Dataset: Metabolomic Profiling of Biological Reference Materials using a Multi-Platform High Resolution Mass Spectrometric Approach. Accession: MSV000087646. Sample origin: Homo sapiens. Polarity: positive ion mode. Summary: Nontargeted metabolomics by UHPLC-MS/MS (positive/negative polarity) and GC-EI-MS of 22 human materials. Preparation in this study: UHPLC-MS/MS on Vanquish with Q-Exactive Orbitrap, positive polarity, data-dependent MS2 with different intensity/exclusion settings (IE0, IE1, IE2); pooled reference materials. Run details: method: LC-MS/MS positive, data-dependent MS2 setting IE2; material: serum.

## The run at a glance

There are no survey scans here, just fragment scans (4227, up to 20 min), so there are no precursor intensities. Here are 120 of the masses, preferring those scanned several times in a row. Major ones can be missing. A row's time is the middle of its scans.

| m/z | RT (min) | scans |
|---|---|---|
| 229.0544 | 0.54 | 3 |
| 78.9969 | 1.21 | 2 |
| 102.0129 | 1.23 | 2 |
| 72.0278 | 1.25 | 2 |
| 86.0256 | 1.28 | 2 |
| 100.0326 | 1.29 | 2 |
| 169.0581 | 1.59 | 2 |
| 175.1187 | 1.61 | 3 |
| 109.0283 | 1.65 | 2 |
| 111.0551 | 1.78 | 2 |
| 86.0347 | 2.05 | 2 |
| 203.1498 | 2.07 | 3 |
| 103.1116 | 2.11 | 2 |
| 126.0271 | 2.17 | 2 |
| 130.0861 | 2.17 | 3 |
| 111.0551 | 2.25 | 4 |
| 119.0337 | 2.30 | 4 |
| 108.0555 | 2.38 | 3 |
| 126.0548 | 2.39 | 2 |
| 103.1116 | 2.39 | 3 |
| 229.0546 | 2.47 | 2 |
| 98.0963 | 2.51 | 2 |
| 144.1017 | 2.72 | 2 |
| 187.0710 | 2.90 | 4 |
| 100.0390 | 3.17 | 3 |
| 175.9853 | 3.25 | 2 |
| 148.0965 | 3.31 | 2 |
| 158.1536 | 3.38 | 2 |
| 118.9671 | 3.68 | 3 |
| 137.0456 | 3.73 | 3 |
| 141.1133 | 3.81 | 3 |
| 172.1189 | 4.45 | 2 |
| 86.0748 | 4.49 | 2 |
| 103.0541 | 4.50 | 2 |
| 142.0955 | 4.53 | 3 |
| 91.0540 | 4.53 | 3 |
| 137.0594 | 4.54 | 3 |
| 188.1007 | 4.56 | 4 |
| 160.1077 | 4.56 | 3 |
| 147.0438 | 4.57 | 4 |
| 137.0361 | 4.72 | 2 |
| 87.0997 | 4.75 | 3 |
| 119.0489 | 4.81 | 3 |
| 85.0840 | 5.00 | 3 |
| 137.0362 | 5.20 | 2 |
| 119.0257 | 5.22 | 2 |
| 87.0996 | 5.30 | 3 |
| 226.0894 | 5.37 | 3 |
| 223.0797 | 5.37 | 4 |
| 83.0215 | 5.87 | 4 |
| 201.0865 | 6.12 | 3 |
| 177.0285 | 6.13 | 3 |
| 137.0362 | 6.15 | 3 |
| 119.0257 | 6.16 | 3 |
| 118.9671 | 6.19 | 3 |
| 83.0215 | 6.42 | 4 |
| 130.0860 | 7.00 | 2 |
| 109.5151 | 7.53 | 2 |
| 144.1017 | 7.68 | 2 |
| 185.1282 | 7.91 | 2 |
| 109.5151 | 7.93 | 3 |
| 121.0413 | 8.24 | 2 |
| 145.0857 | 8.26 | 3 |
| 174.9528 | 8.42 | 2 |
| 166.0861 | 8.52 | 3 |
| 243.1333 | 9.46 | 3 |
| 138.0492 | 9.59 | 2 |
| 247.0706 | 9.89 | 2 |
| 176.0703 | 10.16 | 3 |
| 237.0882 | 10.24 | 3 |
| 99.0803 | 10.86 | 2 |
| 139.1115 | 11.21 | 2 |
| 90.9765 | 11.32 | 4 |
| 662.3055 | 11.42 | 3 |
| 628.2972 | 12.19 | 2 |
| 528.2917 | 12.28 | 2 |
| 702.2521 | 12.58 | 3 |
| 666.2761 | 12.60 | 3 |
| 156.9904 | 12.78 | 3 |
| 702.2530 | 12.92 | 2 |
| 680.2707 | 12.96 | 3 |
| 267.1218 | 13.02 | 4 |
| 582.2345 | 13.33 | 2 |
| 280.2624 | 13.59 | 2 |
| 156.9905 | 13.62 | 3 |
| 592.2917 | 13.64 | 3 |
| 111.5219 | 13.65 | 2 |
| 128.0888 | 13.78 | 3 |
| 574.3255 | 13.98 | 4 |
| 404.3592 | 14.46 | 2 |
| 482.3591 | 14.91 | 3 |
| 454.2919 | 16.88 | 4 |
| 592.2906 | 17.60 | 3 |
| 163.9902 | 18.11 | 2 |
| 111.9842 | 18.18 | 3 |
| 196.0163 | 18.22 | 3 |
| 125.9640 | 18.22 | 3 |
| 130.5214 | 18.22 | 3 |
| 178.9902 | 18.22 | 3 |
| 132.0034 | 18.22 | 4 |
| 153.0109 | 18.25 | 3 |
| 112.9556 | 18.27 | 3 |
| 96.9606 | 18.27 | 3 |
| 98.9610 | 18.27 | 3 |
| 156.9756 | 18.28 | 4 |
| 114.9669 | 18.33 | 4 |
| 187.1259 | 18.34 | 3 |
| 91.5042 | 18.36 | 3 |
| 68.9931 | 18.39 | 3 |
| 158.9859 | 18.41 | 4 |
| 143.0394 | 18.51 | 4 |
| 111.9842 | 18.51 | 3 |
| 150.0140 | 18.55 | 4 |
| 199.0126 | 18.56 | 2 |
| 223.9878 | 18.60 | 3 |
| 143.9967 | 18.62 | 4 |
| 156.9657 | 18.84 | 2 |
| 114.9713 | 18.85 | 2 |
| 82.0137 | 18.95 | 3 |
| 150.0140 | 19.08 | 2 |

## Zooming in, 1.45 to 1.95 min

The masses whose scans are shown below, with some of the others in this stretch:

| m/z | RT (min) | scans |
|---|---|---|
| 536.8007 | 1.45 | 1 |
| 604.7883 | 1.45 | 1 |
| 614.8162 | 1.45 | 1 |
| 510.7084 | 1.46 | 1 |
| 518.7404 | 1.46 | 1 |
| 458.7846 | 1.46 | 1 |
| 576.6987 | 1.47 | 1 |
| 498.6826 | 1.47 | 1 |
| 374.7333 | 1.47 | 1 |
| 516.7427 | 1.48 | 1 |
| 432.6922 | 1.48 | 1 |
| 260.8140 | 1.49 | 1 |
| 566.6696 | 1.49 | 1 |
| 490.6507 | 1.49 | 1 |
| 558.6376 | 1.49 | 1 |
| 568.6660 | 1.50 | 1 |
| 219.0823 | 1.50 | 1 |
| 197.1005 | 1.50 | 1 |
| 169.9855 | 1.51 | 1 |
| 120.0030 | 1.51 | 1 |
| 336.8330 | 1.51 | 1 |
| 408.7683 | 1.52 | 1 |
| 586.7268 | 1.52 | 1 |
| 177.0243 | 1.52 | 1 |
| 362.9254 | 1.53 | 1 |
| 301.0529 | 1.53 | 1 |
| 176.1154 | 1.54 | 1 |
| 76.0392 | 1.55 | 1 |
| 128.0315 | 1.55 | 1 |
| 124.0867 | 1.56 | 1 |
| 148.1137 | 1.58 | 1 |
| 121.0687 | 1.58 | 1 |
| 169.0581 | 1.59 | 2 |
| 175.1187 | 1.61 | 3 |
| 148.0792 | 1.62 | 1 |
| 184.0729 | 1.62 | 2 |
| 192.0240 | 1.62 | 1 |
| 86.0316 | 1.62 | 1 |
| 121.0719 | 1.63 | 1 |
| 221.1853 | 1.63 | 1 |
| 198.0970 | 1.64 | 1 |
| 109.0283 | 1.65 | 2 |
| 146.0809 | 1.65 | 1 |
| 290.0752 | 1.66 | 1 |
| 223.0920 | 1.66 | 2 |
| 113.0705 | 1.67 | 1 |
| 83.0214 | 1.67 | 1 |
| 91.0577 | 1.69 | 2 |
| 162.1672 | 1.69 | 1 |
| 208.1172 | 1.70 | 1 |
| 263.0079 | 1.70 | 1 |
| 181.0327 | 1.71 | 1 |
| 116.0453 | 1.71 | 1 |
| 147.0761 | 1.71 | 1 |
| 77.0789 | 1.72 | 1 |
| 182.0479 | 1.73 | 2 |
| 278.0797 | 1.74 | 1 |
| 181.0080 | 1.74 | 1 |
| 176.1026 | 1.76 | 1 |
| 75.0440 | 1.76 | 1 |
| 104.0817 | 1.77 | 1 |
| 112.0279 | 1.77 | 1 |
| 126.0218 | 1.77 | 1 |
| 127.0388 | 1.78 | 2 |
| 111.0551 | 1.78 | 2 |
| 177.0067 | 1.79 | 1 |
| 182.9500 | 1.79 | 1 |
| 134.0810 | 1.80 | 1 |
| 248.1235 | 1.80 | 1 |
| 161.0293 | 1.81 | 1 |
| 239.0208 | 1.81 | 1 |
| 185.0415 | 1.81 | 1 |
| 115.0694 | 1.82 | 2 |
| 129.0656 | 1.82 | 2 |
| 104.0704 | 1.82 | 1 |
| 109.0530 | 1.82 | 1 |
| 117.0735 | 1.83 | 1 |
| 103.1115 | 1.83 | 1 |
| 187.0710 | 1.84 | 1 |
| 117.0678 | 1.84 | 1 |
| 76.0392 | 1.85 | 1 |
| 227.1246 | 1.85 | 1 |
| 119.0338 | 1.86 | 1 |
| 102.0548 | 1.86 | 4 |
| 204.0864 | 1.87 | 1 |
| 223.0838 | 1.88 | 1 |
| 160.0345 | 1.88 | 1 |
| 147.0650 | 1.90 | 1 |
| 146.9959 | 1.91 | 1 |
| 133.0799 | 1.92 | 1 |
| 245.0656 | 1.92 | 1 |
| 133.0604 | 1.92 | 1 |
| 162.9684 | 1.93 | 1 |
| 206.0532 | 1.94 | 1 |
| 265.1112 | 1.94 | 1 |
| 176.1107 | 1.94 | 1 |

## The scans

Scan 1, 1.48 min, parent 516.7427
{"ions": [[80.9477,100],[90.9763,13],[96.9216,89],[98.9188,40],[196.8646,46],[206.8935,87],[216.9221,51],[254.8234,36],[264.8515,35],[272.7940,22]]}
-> Likely inorganic or metal-containing ion.

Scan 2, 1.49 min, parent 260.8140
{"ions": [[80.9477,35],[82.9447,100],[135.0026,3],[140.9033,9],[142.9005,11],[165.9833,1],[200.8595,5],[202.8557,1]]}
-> Likely inorganic or metal-containing ion.

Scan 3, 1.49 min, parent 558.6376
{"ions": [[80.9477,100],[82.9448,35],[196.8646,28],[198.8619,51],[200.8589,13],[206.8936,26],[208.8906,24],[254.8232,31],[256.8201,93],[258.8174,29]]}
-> Likely inorganic or metal-containing ion.

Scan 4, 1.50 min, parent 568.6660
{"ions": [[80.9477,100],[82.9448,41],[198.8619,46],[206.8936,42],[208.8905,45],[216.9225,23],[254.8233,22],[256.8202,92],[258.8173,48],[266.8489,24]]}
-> Likely inorganic or metal-containing ion.

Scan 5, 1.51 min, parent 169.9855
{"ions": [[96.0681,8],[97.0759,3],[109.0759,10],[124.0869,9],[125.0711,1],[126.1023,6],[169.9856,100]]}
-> No confident formula. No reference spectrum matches.

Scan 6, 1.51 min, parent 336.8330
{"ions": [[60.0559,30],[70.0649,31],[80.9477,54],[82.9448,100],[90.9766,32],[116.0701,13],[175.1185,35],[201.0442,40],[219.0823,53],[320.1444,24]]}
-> Small ions: 116.0701 C5H10NO2+, 70.0649 C4H8N+. Commonly read as 70.0649 (proline immonium), though other structures fit. No confident formula. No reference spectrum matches.

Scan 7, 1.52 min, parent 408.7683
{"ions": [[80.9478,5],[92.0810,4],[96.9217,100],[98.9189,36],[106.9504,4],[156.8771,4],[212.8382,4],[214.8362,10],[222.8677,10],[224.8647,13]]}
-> Likely inorganic or metal-containing ion.

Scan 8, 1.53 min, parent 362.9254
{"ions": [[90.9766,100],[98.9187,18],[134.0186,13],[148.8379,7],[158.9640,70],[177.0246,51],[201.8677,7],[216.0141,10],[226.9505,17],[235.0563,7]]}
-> Likely salt cluster ion.

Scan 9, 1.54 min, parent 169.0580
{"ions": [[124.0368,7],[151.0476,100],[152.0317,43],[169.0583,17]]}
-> [M+Na]+ of C5H10N2O3: Glutamine, NC(=O)CCC(N)C(=O)O. Likely class: Carboxylic acids and derivatives.
Assigned peaks:
- 124.0368 = C4H7NNaO2+
- 151.0476 = C5H8N2NaO2+
- 152.0317 = C5H7NNaO3+
- 169.0583 = C5H10N2NaO3+ (precursor)
Chance of each structure for C5H10N2O3 [M+Na]+:
- 94% Glutamine, NC(=O)CCC(N)C(=O)O
- 6% none of these

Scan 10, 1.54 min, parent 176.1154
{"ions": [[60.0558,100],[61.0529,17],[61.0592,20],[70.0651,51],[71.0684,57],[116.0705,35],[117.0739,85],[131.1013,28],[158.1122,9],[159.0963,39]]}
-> Small ions: 116.0705 C5H10NO2+, 70.0651 C4H8N+. Commonly read as 70.0651 (proline immonium), though other structures fit. No confident formula. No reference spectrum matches.

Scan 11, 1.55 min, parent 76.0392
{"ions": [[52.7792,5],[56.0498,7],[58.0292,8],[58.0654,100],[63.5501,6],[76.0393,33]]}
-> Composition C2H6NO2+; not identified further. Much of the strong signal is not assigned to this ion.

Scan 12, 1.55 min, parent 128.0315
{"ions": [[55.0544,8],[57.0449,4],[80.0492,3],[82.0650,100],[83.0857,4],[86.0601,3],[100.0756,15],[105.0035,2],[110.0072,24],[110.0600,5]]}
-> Composition C3H7NNaO3+; not identified further. This ion alone may not settle the call.

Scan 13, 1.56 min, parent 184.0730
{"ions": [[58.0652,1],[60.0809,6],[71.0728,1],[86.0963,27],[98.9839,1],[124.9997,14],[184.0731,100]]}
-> Putatively Phosphocholine (C5H15NO4P, [M]+): C[N+](C)(C)CCOP(=O)(O)O. (Organic nitrogen compounds / Organonitrogen compounds).
Assigned peaks:
- 60.0809 = C3H10N+ protonated trimethylamine
- 86.0963 = C5H12N+
- 98.9839 = H4O4P+
- 124.9997 = C2H6O4P+
- 184.0731 = C5H15NO4P+ (precursor)

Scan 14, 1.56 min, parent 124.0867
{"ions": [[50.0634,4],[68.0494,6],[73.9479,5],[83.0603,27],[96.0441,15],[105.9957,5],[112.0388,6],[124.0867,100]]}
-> Composition C6H10N3+; not identified further.

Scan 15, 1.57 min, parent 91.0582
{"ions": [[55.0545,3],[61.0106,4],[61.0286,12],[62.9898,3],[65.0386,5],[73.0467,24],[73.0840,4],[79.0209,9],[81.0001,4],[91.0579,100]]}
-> Losses from the precursor: H2O to 73.0467. No confident formula. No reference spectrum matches.

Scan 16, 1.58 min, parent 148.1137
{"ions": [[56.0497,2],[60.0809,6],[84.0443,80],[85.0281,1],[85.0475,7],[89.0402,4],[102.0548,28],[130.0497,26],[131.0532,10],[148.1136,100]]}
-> Small ions: 60.0809 C3H10N+. No confident formula. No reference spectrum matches.

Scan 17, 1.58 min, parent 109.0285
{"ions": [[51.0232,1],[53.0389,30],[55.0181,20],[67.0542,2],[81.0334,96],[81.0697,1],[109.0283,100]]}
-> Composition C6H5O2+; not identified further.
Assigned peaks:
- 53.0389 = C4H5+
- 55.0181 = C3H3O+
- 81.0334 = C5H5O+
- 109.0283 = C6H5O2+ (precursor)
Chance of each structure:
- 27% 1,4-benzoquinone, O=C1C=CC(=O)C=C1 as [M+H]+
- 10% 5-Hydroxymethyl-2-furancarboxaldehyde, O=Cc1ccc(CO)o1 as [M+H-H2O]+
- 6% 1,2-Benzoquinone, O=C1C=CC=CC1=O as [M+H]+
- 57% none of these

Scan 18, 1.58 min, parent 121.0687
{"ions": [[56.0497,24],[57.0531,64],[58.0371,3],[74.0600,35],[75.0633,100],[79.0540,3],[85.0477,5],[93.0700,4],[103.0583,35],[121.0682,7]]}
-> Composition C4H10NO3+; not identified further. The selected precursor is its M+1 isotope peak.

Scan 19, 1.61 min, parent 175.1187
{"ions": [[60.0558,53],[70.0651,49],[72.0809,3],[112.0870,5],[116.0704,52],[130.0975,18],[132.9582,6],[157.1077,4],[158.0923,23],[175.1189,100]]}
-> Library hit: Arginine; C6H14N4O2; [M+H]+; N=C(N)NCCCC(N)C(=O)O. Compound class: Carboxylic acids and derivatives.
Assigned peaks:
- 70.0651 = C4H8N+
- 72.0809 = C4H10N+
- 112.0870 = C5H10N3+
- 116.0704 = C5H10NO2+ (*CCCC(N)C(=O)O)
- 130.0975 = C5H12N3O+
- 157.1077 = C6H13N4O+
- 158.0923 = C6H12N3O2+
- 175.1189 = C6H15N4O2+ (precursor)

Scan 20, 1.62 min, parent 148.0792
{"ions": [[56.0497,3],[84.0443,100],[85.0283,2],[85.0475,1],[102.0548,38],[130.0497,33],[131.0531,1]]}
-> [M+H]+ of C5H10N2O3, probably Glutamine, NC(=O)CCC(N)C(=O)O. Likely class: Carboxylic acids and derivatives. The selected precursor is its M+1 isotope peak.

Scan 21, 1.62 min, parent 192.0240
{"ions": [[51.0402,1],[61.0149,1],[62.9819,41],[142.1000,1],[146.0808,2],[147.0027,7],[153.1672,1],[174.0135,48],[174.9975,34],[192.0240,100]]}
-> Losses from the precursor: NH3 to 174.9975, H2O to 174.0135, CH3NO to 147.0027, C5H7NO3 to 62.9819. No confident formula. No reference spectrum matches.

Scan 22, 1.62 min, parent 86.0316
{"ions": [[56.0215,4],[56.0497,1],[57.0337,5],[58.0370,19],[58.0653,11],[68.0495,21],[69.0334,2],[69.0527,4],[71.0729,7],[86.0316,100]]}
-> Composition C4H5O2+; not identified further. The selected precursor is its M+1 isotope peak.

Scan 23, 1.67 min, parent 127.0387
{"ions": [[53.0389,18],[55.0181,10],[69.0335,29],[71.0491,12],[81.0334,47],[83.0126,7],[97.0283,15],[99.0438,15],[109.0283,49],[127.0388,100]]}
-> Composition C6H7O3+; not identified further.
Assigned peaks:
- 53.0389 = C4H5+
- 55.0181 = C3H3O+
- 69.0335 = C4H5O+
- 71.0491 = C4H7O+
- 81.0334 = C5H5O+
- 83.0126 = C4H3O2+
- 97.0283 = C5H5O2+
- 99.0438 = C5H7O2+
- 109.0283 = C6H5O2+
- 127.0388 = C6H7O3+ (precursor)

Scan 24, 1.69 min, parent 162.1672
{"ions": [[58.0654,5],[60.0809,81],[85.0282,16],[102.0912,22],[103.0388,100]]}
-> No confident formula. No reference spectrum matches.

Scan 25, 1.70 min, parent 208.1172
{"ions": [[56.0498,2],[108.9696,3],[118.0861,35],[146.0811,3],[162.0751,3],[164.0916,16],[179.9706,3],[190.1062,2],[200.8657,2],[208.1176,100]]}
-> Likely formula C8H17NO5 ([M+H]+, ion C8H18NO5+).
Assigned peaks:
- 56.0498 = C3H6N+
- 118.0861 = C5H12NO2+
- 146.0811 = C6H12NO3+
- 162.0751 = C6H12NO4+
- 164.0916 = C6H14NO4+
- 190.1062 = C8H16NO4+
- 208.1176 = C8H18NO5+ (precursor)
Chance of each structure for C8H17NO5 [M+H]+:
- 13% 2-hydroxyethyl 2-[bis(2-hydroxyethyl)amino]acetate, O=C(CN(CCO)CCO)OCCO
- 4% Miglitol, OCCN1CC(O)C(O)C(O)C1CO
- 83% none of these

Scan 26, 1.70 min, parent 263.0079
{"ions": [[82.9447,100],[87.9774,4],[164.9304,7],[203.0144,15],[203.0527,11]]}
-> Likely inorganic or metal-containing ion.

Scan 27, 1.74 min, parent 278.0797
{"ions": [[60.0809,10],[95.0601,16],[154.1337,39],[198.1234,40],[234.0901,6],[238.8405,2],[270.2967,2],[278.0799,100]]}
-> Likely formula C9H16N3O5S ([M]+, ion C9H16N3O5S+). Likely class: Carboxylic acids and derivatives. A better scan would help confirm this.
Assigned peaks:
- 60.0809 = C3H10N+
- 95.0601 = C5H7N2+
- 154.1337 = C8H16N3+
- 198.1234 = C9H16N3O2+
- 234.0901 = C8H16N3O3S+
- 278.0799 = C9H16N3O5S+ (precursor)
Chance of each structure:
- 12% C[N+](C)(C)C(Cc1cnc(S(=O)(=O)O)[nH]1)C(=O)[O-] as [M]+
- 7% C[N+](C)(C)C(Cc1cn(S(=O)(=O)O)cn1)C(=O)O as [M]+ (in silico)
- 81% none of these

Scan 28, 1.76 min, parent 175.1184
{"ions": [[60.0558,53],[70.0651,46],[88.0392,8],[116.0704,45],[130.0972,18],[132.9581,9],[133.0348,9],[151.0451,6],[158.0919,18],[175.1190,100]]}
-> [M+H]+ of Arginine (C6H14N4O2); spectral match. OC(=O)C(N)CCCNC(=N)N No standard was run, so an isomer is possible. Class: Organic acids and derivatives > Carboxylic acids and derivatives.
Assigned peaks:
- 70.0651 = C4H8N+
- 116.0704 = C5H10NO2+ (*CCCC(N)C(=O)O)
- 130.0972 = C5H12N3O+
- 158.0919 = C6H12N3O2+
- 175.1190 = C6H15N4O2+ (precursor)

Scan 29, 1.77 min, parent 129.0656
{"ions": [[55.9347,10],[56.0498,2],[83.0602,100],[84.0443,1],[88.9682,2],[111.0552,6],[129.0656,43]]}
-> Likely formula C5H8N2O2 ([M+H]+, ion C5H9N2O2+).
Assigned peaks:
- 83.0602 = C4H7N2+
- 111.0552 = C5H7N2O+
- 129.0656 = C5H9N2O2+ (precursor)
Chance of each structure for C5H8N2O2 [M+H]+:
- 50% 2-(1H-imidazol-5-yl)ethane-1,1-diol, OC(O)Cc1cnc[nH]1
- 50% none of these

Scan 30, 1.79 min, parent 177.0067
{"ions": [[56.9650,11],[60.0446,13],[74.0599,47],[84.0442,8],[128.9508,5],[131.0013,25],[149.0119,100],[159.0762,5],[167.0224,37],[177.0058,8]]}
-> Likely metal adduct ion.

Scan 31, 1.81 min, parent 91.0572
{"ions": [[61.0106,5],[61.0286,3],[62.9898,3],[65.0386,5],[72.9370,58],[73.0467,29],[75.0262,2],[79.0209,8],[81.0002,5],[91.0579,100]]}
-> Losses from the precursor: H2O to 73.0467. No confident formula. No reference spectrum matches.

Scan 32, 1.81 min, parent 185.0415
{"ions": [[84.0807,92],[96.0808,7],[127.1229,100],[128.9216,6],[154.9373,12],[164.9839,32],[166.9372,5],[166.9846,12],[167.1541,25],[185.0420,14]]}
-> No confident formula. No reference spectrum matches.

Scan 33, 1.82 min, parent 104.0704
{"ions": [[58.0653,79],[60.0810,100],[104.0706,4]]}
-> Likely formula C4H9NO2 ([M+H]+, ion C4H10NO2+). Likely class: Carboxylic acids and derivatives.
Assigned peaks:
- 58.0653 = C3H8N+
- 60.0810 = C3H10N+
- 104.0706 = C4H10NO2+ (precursor)
Chance of each structure:
- 13% 2-aminobutyric acid, CCC(N)C(=O)O as [M+H]+
- 7% N-Ethylglycine, CCNCC(=O)O as [M+H]+
- 5% carboxy(trimethyl)azanium, C[N+](C)(C)C(=O)O as [M]+
- 4% Dimethylglycine, CN(C)CC(=O)O as [M+H]+
- 3% N-Methyl-alanine, CNC(C)C(=O)O as [M+H]+
- 68% none of these

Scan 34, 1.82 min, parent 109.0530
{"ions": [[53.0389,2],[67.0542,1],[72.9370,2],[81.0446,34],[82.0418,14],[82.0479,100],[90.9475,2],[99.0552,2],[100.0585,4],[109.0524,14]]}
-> Losses from the precursor: HCN to 82.0418. No confident formula. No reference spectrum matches.

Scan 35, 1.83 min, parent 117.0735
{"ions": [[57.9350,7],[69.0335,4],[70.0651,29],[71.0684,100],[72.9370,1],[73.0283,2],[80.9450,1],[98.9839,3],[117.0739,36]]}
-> Composition C5H10NO2+; not identified further. The selected precursor is its M+1 isotope peak.

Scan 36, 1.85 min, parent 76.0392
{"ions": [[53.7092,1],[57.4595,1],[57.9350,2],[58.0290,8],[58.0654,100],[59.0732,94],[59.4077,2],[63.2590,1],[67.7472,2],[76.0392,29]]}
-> Composition C2H6NO2+; not identified further. Much of the strong signal is not assigned to this ion.

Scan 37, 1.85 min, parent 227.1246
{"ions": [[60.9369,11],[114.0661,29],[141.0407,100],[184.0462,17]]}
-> Ion formula probably C8H15N6O2+.
Assigned peaks:
- 114.0661 = C4H8N3O+
- 141.0407 = C4H5N4O2+

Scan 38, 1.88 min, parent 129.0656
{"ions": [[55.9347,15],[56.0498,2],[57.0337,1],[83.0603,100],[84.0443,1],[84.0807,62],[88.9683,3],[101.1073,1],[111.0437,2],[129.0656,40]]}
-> Likely formula C5H8N2O2 ([M+H]+, ion C5H9N2O2+). Likely class: Carboxylic acids and derivatives. A better scan would help confirm this.
Assigned peaks:
- 83.0603 = C4H7N2+
- 129.0656 = C5H9N2O2+ (precursor)
Chance of each structure for C5H8N2O2 [M+H]+:
- 8% 1,4,5,6-tetrahydropyridazine-6-carboxylic acid, O=C(O)C1CCC=NN1
- 7% 3-methyl-4,5-dihydro-1H-pyrazole-5-carboxylic acid, CC1=NNC(C(=O)O)C1
- 7% 1,2,5,6-tetrahydropyrimidine-6-carboxylic acid, O=C(O)C1CC=NCN1
- 6% 2-Amino-4-cyanobutanoic acid, N#CCCC(N)C(=O)O
- 72% none of these

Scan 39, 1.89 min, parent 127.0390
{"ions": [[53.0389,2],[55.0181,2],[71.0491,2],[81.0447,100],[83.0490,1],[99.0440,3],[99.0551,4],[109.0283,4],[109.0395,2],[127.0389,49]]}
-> Composition C6H7O3+; not identified further. Much of the strong signal is not assigned to this ion.

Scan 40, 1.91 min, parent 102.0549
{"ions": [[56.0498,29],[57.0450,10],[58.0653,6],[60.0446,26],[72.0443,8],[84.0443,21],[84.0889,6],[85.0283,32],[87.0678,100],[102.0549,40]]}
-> Likely formula C4H7NO2 ([M+H]+, ion C4H8NO2+).
Assigned peaks:
- 56.0498 = C3H6N+
- 58.0653 = C3H8N+
- 60.0446 = C2H6NO+
- 72.0443 = C3H6NO+
- 84.0443 = C4H6NO+
- 85.0283 = C4H5O2+
- 102.0549 = C4H8NO2+ (precursor)
Chance of each structure for C4H7NO2 [M+H]+:
- 9% Acetoacetamide, CC(=O)CC(N)=O
- 6% 4-aminooxolan-2-one, NC1COC(=O)C1
- 5% Diacetamide, CC(=O)NC(C)=O
- 3% N-[(E)-2-hydroxyethenyl]acetamide, CC(=O)NC=CO
- 77% none of these

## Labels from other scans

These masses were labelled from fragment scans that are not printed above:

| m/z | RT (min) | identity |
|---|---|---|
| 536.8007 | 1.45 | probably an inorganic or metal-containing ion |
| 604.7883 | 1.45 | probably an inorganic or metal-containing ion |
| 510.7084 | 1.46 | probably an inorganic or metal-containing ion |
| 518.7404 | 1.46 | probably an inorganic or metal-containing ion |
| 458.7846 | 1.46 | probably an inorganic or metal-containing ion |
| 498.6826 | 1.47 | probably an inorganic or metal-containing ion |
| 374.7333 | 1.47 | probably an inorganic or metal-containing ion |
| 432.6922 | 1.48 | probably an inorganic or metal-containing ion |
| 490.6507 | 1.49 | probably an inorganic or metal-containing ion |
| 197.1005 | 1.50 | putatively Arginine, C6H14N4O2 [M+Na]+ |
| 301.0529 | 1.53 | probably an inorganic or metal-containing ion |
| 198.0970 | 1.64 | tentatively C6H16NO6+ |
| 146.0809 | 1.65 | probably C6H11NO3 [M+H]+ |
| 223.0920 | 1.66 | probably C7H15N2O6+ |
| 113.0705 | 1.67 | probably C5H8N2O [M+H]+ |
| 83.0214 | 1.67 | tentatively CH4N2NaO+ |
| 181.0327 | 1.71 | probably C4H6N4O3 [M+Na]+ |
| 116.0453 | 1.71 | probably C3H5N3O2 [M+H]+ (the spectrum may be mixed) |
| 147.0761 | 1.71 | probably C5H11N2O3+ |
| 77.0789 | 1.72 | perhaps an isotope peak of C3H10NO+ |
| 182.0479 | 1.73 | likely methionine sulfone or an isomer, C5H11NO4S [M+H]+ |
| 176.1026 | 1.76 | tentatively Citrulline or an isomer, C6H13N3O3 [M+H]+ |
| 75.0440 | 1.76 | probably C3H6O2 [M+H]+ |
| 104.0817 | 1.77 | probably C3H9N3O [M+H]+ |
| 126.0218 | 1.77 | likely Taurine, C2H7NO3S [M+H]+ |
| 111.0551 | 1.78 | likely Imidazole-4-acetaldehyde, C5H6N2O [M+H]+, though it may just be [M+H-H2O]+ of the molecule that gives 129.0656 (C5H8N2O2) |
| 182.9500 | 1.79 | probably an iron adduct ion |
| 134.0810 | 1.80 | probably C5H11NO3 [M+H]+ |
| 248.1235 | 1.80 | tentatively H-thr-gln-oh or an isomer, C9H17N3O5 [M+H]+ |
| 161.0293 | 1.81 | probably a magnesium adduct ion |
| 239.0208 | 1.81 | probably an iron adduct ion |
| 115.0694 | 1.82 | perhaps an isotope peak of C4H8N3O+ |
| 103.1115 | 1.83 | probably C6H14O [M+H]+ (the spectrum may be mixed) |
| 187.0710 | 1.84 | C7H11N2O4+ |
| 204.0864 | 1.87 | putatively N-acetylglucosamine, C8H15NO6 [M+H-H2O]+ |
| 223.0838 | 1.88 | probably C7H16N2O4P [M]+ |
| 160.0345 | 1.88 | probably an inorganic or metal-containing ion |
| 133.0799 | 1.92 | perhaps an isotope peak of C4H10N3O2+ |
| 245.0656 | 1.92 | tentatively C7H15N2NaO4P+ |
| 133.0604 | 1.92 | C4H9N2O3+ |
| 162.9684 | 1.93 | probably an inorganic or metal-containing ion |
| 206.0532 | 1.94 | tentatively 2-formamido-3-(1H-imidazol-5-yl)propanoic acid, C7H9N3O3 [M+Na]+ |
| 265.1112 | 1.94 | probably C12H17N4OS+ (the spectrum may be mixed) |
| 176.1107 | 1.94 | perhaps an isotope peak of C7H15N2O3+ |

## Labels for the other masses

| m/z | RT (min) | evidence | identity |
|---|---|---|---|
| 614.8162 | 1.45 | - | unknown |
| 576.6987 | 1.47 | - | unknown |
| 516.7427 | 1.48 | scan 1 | probably an inorganic or metal-containing ion |
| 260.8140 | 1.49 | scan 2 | probably an inorganic or metal-containing ion |
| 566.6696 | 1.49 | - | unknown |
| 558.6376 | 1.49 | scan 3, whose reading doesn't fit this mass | unknown |
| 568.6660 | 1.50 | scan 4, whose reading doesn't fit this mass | unknown |
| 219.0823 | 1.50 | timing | probably [M+2Na-H]+ of the molecule that gives 197.1005 (putatively Arginine) |
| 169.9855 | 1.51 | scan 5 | unknown |
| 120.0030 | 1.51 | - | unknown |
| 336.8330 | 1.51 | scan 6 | unknown |
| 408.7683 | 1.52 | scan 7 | probably an inorganic or metal-containing ion |
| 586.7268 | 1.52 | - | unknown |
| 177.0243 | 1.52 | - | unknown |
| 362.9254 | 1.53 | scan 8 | probably a salt cluster ion |
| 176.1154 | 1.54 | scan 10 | unknown |
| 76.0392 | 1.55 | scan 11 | probably C2H6NO2+ (the spectrum may be mixed) |
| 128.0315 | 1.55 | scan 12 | probably C3H7NNaO3+ |
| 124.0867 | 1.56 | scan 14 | probably C6H10N3+ |
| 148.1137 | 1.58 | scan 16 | unknown |
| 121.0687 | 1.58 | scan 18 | perhaps an isotope peak of C4H10NO3+ |
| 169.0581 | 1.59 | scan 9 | Glutamine, C5H10N2O3 [M+Na]+ |
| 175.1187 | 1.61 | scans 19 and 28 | putatively Arginine, C6H14N4O2 [M+H]+ |
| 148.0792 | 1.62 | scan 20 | perhaps an isotope peak of C5H11N2O3+ |
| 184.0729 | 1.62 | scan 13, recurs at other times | putatively Phosphocholine, C5H15NO4P [M]+ (perhaps background, or a peak's tail) |
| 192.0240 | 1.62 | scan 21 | unknown |
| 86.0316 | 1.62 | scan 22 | perhaps an isotope peak of C4H5O2+ |
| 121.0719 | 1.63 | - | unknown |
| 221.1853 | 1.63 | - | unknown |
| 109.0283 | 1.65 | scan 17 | C6H5O2+ |
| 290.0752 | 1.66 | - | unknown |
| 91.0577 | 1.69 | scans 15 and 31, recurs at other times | unknown (perhaps background, or a peak's tail) |
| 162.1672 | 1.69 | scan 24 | unknown |
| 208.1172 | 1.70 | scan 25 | probably C8H17NO5 [M+H]+ |
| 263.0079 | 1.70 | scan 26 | probably an inorganic or metal-containing ion |
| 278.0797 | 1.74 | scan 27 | probably C9H16N3O5S [M]+ |
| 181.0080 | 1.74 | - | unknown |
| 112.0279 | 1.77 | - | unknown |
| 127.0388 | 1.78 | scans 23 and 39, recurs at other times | C6H7O3+ (perhaps background, or a peak's tail) |
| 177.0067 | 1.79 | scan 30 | probably a metal adduct ion |
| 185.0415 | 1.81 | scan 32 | unknown |
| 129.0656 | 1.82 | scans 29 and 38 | probably C5H8N2O2 [M+H]+ |
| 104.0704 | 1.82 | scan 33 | probably C4H9NO2 [M+H]+ |
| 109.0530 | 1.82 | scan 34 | unknown |
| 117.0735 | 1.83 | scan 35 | perhaps an isotope peak of C5H10NO2+ |
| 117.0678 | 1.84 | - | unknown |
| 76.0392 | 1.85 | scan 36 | probably C2H6NO2+ (the spectrum may be mixed) |
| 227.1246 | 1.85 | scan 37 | tentatively C8H15N6O2+ |
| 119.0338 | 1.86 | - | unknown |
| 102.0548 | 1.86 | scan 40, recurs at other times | probably C4H7NO2 [M+H]+ (perhaps background, or a peak's tail) |
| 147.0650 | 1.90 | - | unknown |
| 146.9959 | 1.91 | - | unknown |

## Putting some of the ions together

- At 1.50 min, 2 masses probably come from one molecule, putatively Arginine (C6H14N4O2): 197.1005 [M+Na]+ and 219.0823 [M+2Na-H]+.